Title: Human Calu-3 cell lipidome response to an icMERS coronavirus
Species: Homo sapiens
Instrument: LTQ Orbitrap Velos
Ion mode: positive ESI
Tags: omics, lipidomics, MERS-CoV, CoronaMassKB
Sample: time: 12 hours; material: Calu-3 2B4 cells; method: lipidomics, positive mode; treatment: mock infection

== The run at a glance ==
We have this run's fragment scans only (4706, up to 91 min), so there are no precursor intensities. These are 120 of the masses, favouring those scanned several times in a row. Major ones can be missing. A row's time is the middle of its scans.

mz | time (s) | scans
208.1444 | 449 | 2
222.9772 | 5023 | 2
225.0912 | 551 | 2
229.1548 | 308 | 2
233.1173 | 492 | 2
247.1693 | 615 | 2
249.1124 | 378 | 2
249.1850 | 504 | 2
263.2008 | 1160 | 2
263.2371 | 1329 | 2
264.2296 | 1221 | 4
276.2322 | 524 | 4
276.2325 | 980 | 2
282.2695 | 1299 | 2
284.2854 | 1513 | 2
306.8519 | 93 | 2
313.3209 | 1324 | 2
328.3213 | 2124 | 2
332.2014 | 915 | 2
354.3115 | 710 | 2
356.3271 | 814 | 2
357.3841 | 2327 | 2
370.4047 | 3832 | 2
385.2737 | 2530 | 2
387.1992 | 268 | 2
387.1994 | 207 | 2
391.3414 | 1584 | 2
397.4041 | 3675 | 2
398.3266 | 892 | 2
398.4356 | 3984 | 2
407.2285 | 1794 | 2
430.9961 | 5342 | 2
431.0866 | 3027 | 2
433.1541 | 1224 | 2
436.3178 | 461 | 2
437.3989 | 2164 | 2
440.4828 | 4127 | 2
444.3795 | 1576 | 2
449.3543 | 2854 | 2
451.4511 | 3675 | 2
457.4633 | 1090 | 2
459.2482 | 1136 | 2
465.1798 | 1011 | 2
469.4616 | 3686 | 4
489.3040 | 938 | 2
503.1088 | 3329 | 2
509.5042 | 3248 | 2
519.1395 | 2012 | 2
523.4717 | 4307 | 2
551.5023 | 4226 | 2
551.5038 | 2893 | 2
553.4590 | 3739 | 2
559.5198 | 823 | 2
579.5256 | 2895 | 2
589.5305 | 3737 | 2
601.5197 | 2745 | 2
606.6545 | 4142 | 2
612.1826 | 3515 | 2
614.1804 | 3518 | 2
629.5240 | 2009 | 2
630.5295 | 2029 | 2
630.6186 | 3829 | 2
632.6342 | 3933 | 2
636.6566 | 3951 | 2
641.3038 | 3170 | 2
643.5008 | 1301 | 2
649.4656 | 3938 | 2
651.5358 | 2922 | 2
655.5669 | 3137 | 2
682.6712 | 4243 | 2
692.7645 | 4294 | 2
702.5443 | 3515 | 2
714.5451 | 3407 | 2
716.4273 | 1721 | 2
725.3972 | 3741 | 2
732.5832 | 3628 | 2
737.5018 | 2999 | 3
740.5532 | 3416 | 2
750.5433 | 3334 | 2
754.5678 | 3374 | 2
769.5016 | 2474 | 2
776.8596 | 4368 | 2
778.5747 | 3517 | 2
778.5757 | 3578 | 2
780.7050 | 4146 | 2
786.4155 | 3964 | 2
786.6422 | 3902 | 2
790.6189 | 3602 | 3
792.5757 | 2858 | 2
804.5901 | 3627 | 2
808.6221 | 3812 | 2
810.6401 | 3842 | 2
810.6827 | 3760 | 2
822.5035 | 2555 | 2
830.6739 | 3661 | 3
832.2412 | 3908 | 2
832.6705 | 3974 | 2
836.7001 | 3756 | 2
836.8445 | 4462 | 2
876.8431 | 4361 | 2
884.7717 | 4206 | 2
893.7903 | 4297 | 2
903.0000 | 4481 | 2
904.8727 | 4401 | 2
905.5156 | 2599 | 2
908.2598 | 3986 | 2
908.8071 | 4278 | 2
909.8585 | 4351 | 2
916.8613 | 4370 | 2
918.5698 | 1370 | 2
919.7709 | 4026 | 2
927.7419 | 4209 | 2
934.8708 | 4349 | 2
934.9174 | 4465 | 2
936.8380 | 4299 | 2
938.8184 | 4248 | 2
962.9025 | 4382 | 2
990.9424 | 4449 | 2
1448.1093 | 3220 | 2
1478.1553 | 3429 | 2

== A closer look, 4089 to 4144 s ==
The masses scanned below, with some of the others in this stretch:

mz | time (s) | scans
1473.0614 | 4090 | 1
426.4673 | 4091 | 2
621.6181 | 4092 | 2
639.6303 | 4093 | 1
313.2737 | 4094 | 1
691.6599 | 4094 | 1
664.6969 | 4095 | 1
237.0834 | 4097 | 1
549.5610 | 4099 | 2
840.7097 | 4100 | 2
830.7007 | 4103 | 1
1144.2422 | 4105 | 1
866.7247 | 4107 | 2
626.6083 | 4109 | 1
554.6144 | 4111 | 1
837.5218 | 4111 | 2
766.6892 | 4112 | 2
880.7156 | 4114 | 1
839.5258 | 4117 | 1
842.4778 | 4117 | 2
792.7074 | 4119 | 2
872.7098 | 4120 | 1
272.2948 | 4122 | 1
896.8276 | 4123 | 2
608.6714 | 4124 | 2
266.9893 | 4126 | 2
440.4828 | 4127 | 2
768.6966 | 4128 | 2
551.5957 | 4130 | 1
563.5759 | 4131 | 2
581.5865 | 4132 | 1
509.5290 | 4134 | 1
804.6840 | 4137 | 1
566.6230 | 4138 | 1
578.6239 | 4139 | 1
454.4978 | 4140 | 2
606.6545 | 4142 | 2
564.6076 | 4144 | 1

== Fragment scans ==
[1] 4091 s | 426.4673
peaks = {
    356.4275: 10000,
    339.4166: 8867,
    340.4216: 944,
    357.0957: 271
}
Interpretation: Composition C28H60NO+; not identified further. This scan alone may not settle the call.

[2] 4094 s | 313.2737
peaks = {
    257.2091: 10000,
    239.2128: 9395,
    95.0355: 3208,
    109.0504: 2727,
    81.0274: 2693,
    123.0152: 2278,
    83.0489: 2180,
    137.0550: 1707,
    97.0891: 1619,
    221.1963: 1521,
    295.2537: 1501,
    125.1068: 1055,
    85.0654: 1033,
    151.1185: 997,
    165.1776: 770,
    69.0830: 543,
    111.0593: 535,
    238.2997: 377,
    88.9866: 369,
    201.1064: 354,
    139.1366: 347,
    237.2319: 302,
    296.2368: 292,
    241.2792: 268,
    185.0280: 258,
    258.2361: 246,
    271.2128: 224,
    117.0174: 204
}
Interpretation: Tentative composition C19H37O3+. This scan alone may not settle the call. Some main peaks are unassigned, so the spectrum may be mixed.

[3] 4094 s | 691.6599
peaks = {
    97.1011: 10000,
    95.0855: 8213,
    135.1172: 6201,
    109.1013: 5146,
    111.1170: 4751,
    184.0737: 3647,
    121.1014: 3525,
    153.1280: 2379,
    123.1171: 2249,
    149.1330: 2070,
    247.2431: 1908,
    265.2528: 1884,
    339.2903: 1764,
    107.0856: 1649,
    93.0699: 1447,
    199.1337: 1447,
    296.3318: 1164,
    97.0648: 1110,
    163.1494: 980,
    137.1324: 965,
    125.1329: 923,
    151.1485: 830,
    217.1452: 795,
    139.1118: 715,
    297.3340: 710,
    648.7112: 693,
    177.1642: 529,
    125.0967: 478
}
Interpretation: Tentative formulas, best first: C45H87O4+, score 0.88. The first would be C45H86O4 as [M+H]+. Assuming C45H87O4+: peaks explained: 339.2903 C21H39O3+, 265.2528 C18H33O+, 247.2431 C18H31+, 199.1337 C11H19O3+, 177.1642 C13H21+, 163.1494 C12H19+, 153.1280 C10H17O+, 151.1485 C11H19+, 149.1330 C11H17+, 139.1118 C9H15O+, 137.1324 C10H17+, 135.1172 C10H15+, 125.1329 C9H17+, 125.0967 C8H13O+, 123.1171 C9H15+, 121.1014 C9H13+, 111.1170 C8H15+, 109.1013 C8H13+, 107.0856 C8H11+, 97.1011 C7H13+, 97.0648 C6H9O+, 95.0855 C7H11+, 93.0699 C7H9+.

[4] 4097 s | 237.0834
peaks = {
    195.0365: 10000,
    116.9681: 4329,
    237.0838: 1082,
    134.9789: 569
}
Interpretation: Reads as inorganic or metal-containing ion. (p = 0.93)

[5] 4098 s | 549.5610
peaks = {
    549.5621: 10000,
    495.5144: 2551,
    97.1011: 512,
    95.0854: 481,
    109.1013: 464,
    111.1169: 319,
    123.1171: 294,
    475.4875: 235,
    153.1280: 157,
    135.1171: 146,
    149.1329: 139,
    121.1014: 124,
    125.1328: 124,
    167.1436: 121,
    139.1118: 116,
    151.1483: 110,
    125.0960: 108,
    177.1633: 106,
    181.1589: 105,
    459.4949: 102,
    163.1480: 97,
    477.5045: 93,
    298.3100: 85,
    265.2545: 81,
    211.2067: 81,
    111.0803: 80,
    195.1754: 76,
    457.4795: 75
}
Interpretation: Tentative composition C37H73O2+. (p = 0.78).
Fragment ions: m/z 549.5621 C37H73O2+ precursor | m/z 495.5144 C33H67O2+ loss of C4H6 | m/z 475.4875 C33H63O+ loss of C4H10O | m/z 181.1589 C12H21O+ | m/z 177.1633 C13H21+ | m/z 167.1436 C11H19O+ | m/z 153.1280 C10H17O+ | m/z 151.1483 C11H19+ | m/z 149.1329 C11H17+ | m/z 139.1118 C9H15O+ | m/z 135.1171 C10H15+ | m/z 125.1328 C9H17+ | m/z 125.0960 C8H13O+ | m/z 123.1171 C9H15+ | m/z 121.1014 C9H13+ | m/z 111.1169 C8H15+ | m/z 109.1013 C8H13+ | m/z 97.1011 C7H13+ | m/z 95.0854 C7H11+

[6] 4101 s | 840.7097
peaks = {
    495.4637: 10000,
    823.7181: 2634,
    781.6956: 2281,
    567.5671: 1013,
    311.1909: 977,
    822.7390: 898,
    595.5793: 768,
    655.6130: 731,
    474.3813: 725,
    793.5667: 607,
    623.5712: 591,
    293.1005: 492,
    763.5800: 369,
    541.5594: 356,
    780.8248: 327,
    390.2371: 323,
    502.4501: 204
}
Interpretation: Composition C53H94NO6+; not identified further. This scan alone may not settle the call. (p = 0.98).
Fragment ions: m/z 781.6956 C51H91NO4+• | m/z 474.3813 C26H52NO6+

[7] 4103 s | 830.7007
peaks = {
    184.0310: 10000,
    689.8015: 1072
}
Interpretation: Tentatively the lipid PC O-40:1 (C48H96NO7P, [M+H]+). (p = 0.54)

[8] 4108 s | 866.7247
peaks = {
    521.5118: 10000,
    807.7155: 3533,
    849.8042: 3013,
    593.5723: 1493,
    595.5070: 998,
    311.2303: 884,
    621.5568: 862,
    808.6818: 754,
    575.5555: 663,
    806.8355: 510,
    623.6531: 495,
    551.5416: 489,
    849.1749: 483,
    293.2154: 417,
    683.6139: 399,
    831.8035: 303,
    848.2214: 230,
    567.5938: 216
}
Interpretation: Tentative composition C55H96NO6+. This scan alone may not settle the call.

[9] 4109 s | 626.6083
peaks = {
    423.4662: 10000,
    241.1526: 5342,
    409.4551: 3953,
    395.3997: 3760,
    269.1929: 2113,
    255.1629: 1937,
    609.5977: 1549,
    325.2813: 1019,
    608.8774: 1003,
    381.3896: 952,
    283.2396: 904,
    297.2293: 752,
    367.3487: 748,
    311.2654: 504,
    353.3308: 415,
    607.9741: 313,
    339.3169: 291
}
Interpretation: Tentative composition C39H80NO4+. This scan alone may not settle the call.

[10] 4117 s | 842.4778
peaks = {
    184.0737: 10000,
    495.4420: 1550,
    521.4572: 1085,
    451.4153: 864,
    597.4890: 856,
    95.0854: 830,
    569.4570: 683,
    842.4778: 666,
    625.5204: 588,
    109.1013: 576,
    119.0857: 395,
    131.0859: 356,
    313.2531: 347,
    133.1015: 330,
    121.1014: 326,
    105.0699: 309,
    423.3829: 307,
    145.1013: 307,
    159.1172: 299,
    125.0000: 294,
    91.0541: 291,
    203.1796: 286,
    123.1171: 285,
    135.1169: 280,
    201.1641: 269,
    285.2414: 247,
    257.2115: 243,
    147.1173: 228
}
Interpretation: Low-mass fragments fit 109.1013 C8H13+, 95.0854 C7H11+.

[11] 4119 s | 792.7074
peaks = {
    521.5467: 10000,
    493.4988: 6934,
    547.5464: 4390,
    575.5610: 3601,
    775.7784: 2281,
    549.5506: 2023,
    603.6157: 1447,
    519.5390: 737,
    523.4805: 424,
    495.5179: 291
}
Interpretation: Tentative composition C49H94NO6+.

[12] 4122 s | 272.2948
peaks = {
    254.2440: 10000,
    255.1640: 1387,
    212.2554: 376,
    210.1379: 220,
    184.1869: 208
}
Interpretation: Tentative composition C17H38NO+. This scan alone may not settle the call. Some main peaks are unassigned, so the spectrum may be mixed.

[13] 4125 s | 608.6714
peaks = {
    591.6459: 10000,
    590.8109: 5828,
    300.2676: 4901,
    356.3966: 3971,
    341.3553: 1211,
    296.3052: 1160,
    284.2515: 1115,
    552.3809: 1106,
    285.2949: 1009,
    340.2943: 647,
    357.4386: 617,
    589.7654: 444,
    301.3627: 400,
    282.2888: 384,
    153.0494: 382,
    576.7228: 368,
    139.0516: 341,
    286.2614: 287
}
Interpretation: Tentative composition C41H86NO+.

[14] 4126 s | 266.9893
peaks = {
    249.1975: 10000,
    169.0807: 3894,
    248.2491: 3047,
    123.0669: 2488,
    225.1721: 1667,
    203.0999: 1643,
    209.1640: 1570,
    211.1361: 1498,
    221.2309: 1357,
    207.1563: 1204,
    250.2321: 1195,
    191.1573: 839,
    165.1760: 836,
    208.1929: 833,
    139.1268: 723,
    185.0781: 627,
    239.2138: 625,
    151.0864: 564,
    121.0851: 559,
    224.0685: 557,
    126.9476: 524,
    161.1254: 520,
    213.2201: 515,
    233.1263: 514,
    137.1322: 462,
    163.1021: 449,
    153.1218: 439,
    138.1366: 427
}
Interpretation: Reads as inorganic or metal-containing ion. This scan alone may not settle the call. (p = 0.78)

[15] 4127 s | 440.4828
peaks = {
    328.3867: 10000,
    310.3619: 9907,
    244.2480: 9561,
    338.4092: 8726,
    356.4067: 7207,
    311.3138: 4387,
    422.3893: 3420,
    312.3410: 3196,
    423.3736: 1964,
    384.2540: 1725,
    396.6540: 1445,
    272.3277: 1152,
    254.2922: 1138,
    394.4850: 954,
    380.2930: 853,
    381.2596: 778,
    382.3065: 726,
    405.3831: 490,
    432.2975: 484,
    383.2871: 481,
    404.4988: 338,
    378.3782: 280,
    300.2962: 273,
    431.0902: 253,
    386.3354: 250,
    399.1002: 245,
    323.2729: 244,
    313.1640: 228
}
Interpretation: Composition C29H62NO+; not identified further. This scan alone may not settle the call. Some main peaks are unassigned, so the spectrum may be mixed.

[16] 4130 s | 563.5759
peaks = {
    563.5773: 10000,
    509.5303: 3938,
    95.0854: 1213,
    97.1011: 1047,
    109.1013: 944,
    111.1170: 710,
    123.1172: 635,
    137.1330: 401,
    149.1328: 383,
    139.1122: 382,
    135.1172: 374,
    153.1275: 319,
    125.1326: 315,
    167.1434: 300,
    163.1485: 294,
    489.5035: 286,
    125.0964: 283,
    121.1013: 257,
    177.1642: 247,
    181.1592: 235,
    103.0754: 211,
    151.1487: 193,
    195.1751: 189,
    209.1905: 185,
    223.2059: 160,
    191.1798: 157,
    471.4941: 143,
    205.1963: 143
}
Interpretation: Tentative composition C38H75O2+. This scan alone may not settle the call. (p = 0.79).
Fragment ions: m/z 563.5773 C38H75O2+ precursor | m/z 509.5303 C34H69O2+ loss of C4H6 | m/z 489.5035 C34H65O+ loss of C4H10O | m/z 223.2059 C15H27O+ | m/z 209.1905 C14H25O+ | m/z 195.1751 C13H23O+ | m/z 181.1592 C12H21O+ | m/z 177.1642 C13H21+ | m/z 167.1434 C11H19O+ | m/z 163.1485 C12H19+ | m/z 153.1275 C10H17O+ | m/z 151.1487 C11H19+ | m/z 149.1328 C11H17+ | m/z 139.1122 C9H15O+ | m/z 137.1330 C10H17+ | m/z 135.1172 C10H15+ | m/z 125.1326 C9H17+ | m/z 125.0964 C8H13O+ | m/z 123.1172 C9H15+ | m/z 121.1013 C9H13+ | m/z 111.1170 C8H15+ | m/z 109.1013 C8H13+ | m/z 103.0754 C5H11O2+ | m/z 97.1011 C7H13+ | m/z 95.0854 C7H11+

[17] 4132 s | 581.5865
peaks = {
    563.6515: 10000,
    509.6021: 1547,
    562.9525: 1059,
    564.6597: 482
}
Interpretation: Tentative composition C38H77O3+. This ion alone may not settle the call.

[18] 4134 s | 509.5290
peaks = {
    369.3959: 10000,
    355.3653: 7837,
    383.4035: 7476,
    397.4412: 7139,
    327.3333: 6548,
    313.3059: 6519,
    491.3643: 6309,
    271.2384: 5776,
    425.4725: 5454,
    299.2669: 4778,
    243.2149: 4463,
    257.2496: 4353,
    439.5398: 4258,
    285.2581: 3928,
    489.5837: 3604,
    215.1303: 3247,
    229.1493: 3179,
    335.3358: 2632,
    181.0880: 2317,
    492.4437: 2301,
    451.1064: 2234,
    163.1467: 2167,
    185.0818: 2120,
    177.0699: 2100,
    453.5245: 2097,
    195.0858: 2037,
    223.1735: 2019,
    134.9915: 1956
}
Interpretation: Tentative composition C34H69O2+. This scan alone may not settle the call. Some main peaks are unassigned, so the spectrum may be mixed.

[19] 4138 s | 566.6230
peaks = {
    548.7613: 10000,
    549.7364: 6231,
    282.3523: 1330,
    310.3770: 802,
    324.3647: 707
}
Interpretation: Tentative composition C38H80NO+. This scan alone may not settle the call.

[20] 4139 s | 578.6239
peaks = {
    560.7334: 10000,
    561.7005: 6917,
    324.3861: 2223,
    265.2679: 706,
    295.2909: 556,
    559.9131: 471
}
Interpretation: Composition C39H80NO+; not identified further. This scan alone may not settle the call.

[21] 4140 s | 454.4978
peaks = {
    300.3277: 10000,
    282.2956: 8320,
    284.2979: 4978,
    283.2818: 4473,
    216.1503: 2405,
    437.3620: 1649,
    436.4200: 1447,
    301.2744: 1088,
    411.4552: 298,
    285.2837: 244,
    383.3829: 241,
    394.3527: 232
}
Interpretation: Composition C30H64NO+; not identified further. This scan alone may not settle the call. Some main peaks are unassigned, so the spectrum may be mixed.

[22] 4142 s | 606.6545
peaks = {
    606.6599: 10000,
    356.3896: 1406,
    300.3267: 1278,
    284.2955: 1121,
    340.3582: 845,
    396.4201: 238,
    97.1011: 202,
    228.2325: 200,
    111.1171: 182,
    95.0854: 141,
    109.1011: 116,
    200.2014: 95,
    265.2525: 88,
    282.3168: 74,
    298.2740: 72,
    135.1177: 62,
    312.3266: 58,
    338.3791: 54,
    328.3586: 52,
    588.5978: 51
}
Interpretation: Tentative formulas, best first: C41H84NO+, score 0.80. Assuming C41H84NO+: peaks explained: 396.4201 C26H54NO+, 356.3896 C23H50NO+, 340.3582 C22H46NO+, 312.3266 C20H42NO+, 300.3267 C19H42NO+, 284.2955 C18H38NO+, 282.3168 C19H40N+, 265.2525 C18H33O+, 228.2325 C14H30NO+, 200.2014 C12H26NO+, 135.1177 C10H15+, 111.1171 C8H15+, 109.1011 C8H13+, 97.1011 C7H13+, 95.0854 C7H11+.

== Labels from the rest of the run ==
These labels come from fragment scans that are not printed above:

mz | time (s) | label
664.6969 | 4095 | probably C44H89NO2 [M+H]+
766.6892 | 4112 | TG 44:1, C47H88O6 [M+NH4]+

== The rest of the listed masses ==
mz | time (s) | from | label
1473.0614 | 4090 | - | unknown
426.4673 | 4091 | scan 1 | probably C28H60NO+
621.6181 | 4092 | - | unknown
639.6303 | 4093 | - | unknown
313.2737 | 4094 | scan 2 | tentatively C19H37O3+ (the spectrum may be mixed)
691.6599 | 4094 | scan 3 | unknown
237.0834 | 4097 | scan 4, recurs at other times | probably an inorganic or metal-containing ion (perhaps background, or a peak's tail)
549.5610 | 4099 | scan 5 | tentatively C37H73O2+
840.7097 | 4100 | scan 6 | probably C53H94NO6+
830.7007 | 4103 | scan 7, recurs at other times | tentatively PC O-40:1, C48H96NO7P [M+H]+ (perhaps background, or a peak's tail)
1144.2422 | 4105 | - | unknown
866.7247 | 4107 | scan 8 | tentatively C55H96NO6+
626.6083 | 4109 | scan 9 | tentatively C39H80NO4+
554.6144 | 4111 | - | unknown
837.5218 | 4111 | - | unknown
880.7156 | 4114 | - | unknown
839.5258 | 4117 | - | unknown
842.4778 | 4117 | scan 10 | unknown
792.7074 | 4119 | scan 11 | tentatively C49H94NO6+
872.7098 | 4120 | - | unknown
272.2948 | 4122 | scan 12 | tentatively C17H38NO+ (the spectrum may be mixed)
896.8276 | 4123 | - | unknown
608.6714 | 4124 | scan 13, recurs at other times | tentatively C41H86NO+ (perhaps background, or a peak's tail)
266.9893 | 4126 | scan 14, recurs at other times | probably an inorganic or metal-containing ion (perhaps background, or a peak's tail)
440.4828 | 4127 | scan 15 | probably C29H62NO+ (the spectrum may be mixed)
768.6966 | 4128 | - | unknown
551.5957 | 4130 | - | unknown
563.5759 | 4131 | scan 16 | tentatively C38H75O2+
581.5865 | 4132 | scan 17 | tentatively C38H77O3+
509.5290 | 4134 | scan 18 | tentatively C34H69O2+ (the spectrum may be mixed)
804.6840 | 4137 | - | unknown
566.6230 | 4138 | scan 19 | tentatively C38H80NO+
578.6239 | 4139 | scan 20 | probably C39H80NO+
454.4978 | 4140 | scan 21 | probably C30H64NO+ (the spectrum may be mixed)
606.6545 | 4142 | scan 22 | unknown
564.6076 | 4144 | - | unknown